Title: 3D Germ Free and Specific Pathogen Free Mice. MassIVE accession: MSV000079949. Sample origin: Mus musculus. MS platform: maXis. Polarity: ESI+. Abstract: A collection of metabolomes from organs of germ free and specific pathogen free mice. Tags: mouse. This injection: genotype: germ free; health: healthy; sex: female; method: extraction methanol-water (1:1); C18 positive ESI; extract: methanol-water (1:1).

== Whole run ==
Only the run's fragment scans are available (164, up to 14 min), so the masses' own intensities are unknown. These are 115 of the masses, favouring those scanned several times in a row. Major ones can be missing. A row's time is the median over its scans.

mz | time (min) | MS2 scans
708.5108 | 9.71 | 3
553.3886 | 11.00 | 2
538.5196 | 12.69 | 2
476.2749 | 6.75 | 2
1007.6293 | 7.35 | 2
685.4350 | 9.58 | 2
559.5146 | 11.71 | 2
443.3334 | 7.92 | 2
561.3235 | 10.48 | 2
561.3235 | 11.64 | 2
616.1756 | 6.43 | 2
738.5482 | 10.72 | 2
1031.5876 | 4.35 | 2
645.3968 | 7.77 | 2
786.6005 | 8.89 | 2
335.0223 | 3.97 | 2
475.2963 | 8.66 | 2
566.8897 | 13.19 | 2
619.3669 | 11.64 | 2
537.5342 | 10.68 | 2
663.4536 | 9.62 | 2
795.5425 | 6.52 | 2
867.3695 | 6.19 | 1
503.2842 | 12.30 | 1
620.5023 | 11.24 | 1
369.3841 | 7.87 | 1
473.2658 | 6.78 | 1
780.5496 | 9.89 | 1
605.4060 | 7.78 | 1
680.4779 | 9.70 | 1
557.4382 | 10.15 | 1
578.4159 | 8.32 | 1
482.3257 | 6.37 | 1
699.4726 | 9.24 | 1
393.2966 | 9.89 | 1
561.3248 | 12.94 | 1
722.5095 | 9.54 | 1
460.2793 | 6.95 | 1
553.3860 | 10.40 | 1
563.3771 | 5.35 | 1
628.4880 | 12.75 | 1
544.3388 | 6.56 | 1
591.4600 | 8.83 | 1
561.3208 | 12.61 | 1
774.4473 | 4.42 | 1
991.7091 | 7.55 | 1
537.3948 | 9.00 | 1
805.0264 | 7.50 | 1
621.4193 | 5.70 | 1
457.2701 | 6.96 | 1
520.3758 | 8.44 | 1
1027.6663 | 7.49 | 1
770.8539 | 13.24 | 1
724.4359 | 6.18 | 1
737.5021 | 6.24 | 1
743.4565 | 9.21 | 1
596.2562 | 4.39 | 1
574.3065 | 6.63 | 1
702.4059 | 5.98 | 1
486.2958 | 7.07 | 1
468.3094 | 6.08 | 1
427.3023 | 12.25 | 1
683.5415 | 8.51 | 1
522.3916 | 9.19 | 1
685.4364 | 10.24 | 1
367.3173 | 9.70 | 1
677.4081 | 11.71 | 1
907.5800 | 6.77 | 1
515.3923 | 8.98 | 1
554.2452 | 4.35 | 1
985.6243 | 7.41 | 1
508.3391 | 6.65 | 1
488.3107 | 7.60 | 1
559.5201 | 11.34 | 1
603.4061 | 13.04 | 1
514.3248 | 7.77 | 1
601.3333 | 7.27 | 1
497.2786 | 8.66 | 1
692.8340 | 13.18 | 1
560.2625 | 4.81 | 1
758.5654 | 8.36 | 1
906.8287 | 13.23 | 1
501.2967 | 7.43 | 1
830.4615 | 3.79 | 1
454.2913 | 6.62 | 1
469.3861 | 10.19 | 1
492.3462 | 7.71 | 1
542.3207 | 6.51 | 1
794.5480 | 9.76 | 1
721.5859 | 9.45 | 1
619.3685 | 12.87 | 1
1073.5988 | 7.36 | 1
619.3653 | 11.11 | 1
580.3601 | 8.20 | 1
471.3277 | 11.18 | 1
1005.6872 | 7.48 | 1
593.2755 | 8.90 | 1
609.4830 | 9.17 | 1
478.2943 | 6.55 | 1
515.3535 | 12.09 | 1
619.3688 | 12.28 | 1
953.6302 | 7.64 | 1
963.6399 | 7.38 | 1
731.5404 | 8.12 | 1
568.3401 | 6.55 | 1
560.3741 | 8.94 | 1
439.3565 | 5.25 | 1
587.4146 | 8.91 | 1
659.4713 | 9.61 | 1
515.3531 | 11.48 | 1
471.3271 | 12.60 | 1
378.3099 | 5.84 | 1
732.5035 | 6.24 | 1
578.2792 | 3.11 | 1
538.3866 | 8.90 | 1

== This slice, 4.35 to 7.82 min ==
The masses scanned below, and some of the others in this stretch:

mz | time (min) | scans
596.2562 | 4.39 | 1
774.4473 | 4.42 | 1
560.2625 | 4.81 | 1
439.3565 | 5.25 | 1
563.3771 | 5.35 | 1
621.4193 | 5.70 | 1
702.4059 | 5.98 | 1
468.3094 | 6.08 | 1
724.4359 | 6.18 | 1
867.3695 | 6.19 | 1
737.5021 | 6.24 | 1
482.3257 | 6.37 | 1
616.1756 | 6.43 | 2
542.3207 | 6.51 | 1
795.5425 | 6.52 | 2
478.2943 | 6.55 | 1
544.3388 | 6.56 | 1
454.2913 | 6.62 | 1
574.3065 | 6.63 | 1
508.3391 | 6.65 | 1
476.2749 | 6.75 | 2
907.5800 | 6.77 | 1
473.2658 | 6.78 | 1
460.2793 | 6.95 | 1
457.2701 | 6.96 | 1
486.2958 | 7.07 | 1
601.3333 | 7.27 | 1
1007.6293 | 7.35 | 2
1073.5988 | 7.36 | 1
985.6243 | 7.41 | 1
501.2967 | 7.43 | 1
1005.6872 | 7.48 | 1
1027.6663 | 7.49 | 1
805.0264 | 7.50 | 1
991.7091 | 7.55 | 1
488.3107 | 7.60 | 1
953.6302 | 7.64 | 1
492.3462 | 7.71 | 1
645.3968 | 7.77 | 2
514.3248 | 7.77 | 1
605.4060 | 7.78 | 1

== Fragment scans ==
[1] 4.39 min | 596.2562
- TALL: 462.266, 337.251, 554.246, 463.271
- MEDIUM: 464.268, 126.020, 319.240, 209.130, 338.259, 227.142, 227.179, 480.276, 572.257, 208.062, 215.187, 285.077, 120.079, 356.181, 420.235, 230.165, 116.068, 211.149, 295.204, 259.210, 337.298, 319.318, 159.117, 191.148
[M+H]+ of C26H45NO10S2; a weak lead is 3-Sulfocholyltaurine, CC(CCC(=O)NCCS(=O)(=O)O)C1CCC2C3C(O)CC4CC(OS(=O)(=O)O)CCC4(C)C3CC(O)C12C or something close to it. Likely class: Steroids and steroid derivatives.
Ranked candidates for C26H45NO10S2 [M+H]+: 3-Sulfocholyltaurine, CC(CCC(=O)NCCS(=O)(=O)O)C1CCC2C3C(O)CC4CC(OS(=O)(=O)O)CCC4(C)C3CC(O)C12C: 0.40; CC(CCC(=O)NCCS(=O)(=O)O)C1CCC2C3C(OS(=O)(=O)O)CC4CC(O)CCC4(C)C3CC(O)C12C: 0.13; CC(CCC(=O)NCCS(=O)(=O)O)C1CCC2C3C(OS(=O)(=O)O)C(O)C4CC(O)CCC4(C)C3CCC12C: 0.06; none of these: 0.41
Fragment ions: 554.246 C24H44NO9S2+ (loss of C2H2O); 338.259 C24H34O+•; 337.251 C24H33O+; 295.204 C21H27O+; 259.210 C15H31OS+; 227.179 C17H23+; 227.142 C16H19O+; 211.149 C16H19+; 159.117 C12H15+

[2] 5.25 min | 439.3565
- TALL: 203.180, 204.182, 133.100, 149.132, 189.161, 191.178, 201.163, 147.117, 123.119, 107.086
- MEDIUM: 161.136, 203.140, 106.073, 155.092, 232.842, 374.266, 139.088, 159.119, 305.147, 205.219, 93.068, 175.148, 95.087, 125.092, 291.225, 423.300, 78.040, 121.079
Ion formula C30H47O2+; adduct and structure open. Much of the strong signal is not assigned to this ion.

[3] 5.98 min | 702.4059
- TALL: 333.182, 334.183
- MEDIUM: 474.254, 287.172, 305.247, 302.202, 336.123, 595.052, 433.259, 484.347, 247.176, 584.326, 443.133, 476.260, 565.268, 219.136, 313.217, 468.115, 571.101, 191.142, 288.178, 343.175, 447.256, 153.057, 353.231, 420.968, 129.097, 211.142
Formula: undetermined. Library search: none.

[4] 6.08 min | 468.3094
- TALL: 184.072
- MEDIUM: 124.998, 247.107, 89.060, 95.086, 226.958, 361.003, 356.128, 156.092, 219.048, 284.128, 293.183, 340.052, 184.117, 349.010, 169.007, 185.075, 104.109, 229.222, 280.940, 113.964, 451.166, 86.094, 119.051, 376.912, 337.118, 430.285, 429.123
Best ion formula, uncertain: C22H47NO7P+. Likely class: Glycerophospholipids.
Fragment ions: 95.086 C7H11+; 89.060 C4H9O2+

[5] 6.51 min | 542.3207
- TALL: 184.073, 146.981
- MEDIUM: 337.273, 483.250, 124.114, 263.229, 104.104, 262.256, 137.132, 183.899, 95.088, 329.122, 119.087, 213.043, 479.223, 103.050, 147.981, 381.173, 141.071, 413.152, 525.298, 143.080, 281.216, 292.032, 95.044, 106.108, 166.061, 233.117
Best ion formula, uncertain: C26H50NNaO7P+. Likely class: Glycerophospholipids.
Fragment ions: 525.298 C26H47NaO7P+ (loss of NH3); 483.250 C23H41NaO7P+ (loss of C3H9N); 233.117 C14H17O3+; 141.071 C11H9+; 137.132 C10H17+

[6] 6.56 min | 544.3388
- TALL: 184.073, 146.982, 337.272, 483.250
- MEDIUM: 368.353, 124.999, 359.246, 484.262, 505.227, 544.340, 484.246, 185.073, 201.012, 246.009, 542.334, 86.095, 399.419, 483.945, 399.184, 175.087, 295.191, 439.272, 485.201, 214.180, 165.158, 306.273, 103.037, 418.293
Ion C28H51NO7P+, likely [M+H]+ of C28H50NO7P; structure open. Likely class: Glycerophospholipids.
Fragment ions: 368.353 C23H46NO2+; 359.246 C22H33NO3+•; 337.272 C21H37O3+; 295.191 C17H27O4+; 214.180 C12H24NO2+; 184.073 C5H15NO4P+; 124.999 C2H6O4P+

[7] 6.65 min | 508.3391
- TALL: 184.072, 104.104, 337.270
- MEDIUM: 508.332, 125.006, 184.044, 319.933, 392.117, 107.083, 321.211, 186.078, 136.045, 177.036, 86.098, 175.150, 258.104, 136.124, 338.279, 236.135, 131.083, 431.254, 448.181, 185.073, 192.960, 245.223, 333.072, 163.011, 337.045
Probably LPC 17:1, C25H50NO7P, as [M+H]+.
Fragment ions: 431.254 C22H40O6P+; 184.072 C5H15NO4P+

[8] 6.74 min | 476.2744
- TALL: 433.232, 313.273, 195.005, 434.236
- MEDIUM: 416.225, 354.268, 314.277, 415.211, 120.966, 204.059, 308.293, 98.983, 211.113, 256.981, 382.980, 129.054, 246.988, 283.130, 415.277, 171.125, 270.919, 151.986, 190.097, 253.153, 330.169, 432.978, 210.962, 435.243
Tentatively the lipid LPE 16:0 (C21H44NO7P, [M+Na]+).
Fragment ions: 433.232 C19H39NaO7P+ (loss of C2H5N); 330.169 C12H29NO7P+; 313.273 C19H37O3+; 308.293 C18H39NNaO+; 283.130 C11H24O6P+; 211.113 C15H15O+; 129.054 C6H9O3+

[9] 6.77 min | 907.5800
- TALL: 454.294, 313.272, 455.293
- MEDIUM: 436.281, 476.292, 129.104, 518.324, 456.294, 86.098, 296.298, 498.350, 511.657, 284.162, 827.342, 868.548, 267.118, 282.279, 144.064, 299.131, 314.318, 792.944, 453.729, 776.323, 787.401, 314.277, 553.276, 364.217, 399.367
Elutes with scan 8, and the two masses fit one molecule, C21H44NO7P, as [M+Na]+ there and [2M+H]+ here. The ion is then C42H89N2O14P2+.
Fragment ions: 436.281 C21H43NO6P+; 313.272 C19H37O3+; 284.162 C11H27NO5P+; 282.279 C18H36NO+

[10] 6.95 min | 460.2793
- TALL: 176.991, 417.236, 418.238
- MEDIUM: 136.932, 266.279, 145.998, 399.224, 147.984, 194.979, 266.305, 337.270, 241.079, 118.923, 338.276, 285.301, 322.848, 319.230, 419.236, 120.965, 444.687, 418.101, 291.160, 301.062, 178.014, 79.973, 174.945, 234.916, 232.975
Tentatively the lipid LPE O-16:1 (C21H44NO6P, [M+Na]+).

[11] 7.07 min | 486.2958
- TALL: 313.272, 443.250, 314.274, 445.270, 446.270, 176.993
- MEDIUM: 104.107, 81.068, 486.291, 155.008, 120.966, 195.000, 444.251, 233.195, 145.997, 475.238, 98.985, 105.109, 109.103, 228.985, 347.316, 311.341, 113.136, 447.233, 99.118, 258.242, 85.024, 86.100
Tentatively the lipid LPE O-18:2 (C23H46NO6P, [M+Na]+). This scan alone may not settle the call.
Fragment ions: 486.291 precursor; 313.272 C19H37O3+; 258.242 C15H32NO2+; 176.993 C3H7NaO5P+; 145.997 C2H6NNaO3P+; 104.107 C5H14NO+; 99.118 C7H15+

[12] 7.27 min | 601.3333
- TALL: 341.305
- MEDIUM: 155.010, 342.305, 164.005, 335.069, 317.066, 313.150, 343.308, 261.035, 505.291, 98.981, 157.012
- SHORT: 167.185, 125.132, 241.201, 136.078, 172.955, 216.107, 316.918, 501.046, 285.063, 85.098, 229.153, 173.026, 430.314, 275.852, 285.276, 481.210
Probably LPI 18:0, C27H53O12P, as [M+H]+.
Fragment ions: 505.291 C25H46O8P+; 341.305 C21H41O3+; 313.150 C12H25O9+; 155.010 C3H8O5P+; 125.132 C9H17+

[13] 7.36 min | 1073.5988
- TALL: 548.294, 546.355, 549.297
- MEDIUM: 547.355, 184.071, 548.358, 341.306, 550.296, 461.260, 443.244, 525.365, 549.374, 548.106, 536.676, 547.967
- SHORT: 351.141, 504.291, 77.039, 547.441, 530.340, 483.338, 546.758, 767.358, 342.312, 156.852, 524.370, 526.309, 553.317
Ion formula C48H96N2NaO18P2+; adduct and structure open. Another ion of the same compound would help confirm this. Much of the strong signal is not assigned to this ion.

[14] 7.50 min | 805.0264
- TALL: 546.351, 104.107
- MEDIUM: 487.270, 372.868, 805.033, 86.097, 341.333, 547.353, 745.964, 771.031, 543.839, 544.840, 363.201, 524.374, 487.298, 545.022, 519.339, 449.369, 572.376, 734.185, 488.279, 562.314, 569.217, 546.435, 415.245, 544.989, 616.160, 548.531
Fragments with one fitting formula: 104.107 C5H14NO+, 86.097 C5H12N+. Formula: undetermined. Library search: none.

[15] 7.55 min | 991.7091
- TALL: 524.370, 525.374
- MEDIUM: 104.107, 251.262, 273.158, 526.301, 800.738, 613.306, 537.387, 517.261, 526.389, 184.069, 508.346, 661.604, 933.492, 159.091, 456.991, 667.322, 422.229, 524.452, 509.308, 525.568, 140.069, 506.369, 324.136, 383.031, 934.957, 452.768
Fragments with one fitting formula: 159.091 C10H11N2+, 104.107 C5H14NO+. Formula: undetermined. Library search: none.

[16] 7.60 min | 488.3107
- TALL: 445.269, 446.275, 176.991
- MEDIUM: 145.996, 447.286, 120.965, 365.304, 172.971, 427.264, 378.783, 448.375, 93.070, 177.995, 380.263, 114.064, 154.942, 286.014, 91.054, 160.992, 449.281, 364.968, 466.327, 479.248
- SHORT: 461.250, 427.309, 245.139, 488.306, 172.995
Tentatively the lipid LPE O-18:1 (C23H48NO6P, [M+Na]+).
Fragment ions: 488.306 precursor; 445.269 C21H43NaO6P+ (loss of C2H5N); 365.304 C21H42NaO3+; 176.991 C3H7NaO5P+; 93.070 C7H9+; 91.054 C7H7+

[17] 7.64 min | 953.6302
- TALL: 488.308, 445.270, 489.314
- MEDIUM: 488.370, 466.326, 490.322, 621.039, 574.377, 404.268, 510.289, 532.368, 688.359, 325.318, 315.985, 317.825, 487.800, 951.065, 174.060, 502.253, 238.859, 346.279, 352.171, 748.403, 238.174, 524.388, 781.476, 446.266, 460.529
Elutes with scan 16, and together they fit one molecule, C23H48NO6P, as [M+Na]+ there and [2M+Na]+ here. So this ion is probably C46H96N2NaO12P2+.
Fragment ions: 781.476 C37H76NaO11P2+; 352.171 C25H22NO+

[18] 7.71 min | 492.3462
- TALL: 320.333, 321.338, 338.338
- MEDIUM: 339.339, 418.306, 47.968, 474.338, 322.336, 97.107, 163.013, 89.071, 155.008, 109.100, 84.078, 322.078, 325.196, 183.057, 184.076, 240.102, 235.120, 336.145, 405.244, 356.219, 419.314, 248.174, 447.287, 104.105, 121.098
Best ion formula, uncertain: C25H51NO6P+. This scan alone may not settle the call.

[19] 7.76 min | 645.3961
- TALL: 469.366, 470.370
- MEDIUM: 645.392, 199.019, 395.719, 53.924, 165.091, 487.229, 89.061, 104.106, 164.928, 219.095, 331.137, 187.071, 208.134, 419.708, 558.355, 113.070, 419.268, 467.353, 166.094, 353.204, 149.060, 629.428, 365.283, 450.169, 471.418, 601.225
Best ion formula, uncertain: C35H58NaO9+.
Fragment ions: 645.392 precursor; 487.229 C25H36NaO8+; 469.366 C29H50NaO3+; 467.353 C31H47O3+; 165.091 C10H13O2+; 149.060 C9H9O2+

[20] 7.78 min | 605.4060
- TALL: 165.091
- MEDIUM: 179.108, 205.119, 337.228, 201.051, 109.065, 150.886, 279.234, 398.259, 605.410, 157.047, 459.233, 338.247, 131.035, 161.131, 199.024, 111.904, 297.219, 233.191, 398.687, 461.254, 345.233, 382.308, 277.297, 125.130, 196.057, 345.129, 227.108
Best ion formula, uncertain: C35H57O8+. This scan alone may not settle the call.
Fragment ions: 605.410 precursor; 461.254 C26H37O7+; 279.234 C18H31O2+; 233.191 C16H25O+; 199.024 C8H7O6+; 165.091 C10H13O2+; 109.065 C7H9O+

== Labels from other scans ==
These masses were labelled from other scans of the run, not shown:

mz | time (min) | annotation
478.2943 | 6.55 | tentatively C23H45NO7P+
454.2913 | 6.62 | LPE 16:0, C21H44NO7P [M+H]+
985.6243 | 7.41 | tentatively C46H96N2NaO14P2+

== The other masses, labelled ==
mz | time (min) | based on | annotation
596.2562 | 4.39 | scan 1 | tentatively 3-Sulfocholyltaurine or an isomer, C26H45NO10S2 [M+H]+
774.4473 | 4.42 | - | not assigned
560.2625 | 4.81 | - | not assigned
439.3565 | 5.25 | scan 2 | probably C30H47O2+ (the spectrum may be mixed)
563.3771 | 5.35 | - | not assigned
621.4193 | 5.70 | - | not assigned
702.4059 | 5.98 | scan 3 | not assigned
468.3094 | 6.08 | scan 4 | tentatively C22H47NO7P+
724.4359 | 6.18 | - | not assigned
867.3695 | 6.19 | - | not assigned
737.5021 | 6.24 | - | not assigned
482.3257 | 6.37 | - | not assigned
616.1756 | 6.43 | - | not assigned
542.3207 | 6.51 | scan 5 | tentatively C26H50NNaO7P+
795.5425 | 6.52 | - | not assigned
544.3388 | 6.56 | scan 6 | probably C28H50NO7P [M+H]+
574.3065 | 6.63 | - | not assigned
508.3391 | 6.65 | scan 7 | likely LPC 17:1, C25H50NO7P [M+H]+
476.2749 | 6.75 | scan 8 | tentatively LPE 16:0, C21H44NO7P [M+Na]+
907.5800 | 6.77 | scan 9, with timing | probably [2M+H]+ of the molecule that gives 476.2749 (tentatively LPE 16:0)
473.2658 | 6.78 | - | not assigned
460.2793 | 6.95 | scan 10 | tentatively LPE O-16:1, C21H44NO6P [M+Na]+
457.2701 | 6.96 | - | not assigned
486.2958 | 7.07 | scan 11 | tentatively LPE O-18:2, C23H46NO6P [M+Na]+
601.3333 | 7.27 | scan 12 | likely LPI 18:0, C27H53O12P [M+H]+
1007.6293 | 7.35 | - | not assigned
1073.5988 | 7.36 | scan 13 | probably C48H96N2NaO18P2+ (the spectrum may be mixed)
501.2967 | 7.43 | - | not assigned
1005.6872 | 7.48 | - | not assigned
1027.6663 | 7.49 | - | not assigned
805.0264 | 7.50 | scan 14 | not assigned
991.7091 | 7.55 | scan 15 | not assigned
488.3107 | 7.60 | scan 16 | tentatively LPE O-18:1, C23H48NO6P [M+Na]+
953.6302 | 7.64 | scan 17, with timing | probably [2M+Na]+ of the molecule that gives 488.3107 (tentatively LPE O-18:1)
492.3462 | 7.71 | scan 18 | tentatively C25H51NO6P+
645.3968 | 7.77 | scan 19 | tentatively C35H58NaO9+
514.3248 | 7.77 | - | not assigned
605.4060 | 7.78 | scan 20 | tentatively C35H57O8+

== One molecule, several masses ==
- At 6.75 min, 2 masses probably come from one molecule, tentatively LPE 16:0 (C21H44NO7P): 476.2749 [M+Na]+ and 907.5800 [2M+H]+.
- At 7.60 min, 2 masses probably come from one molecule, tentatively LPE O-18:1 (C23H48NO6P): 488.3107 [M+Na]+ and 953.6302 [2M+Na]+.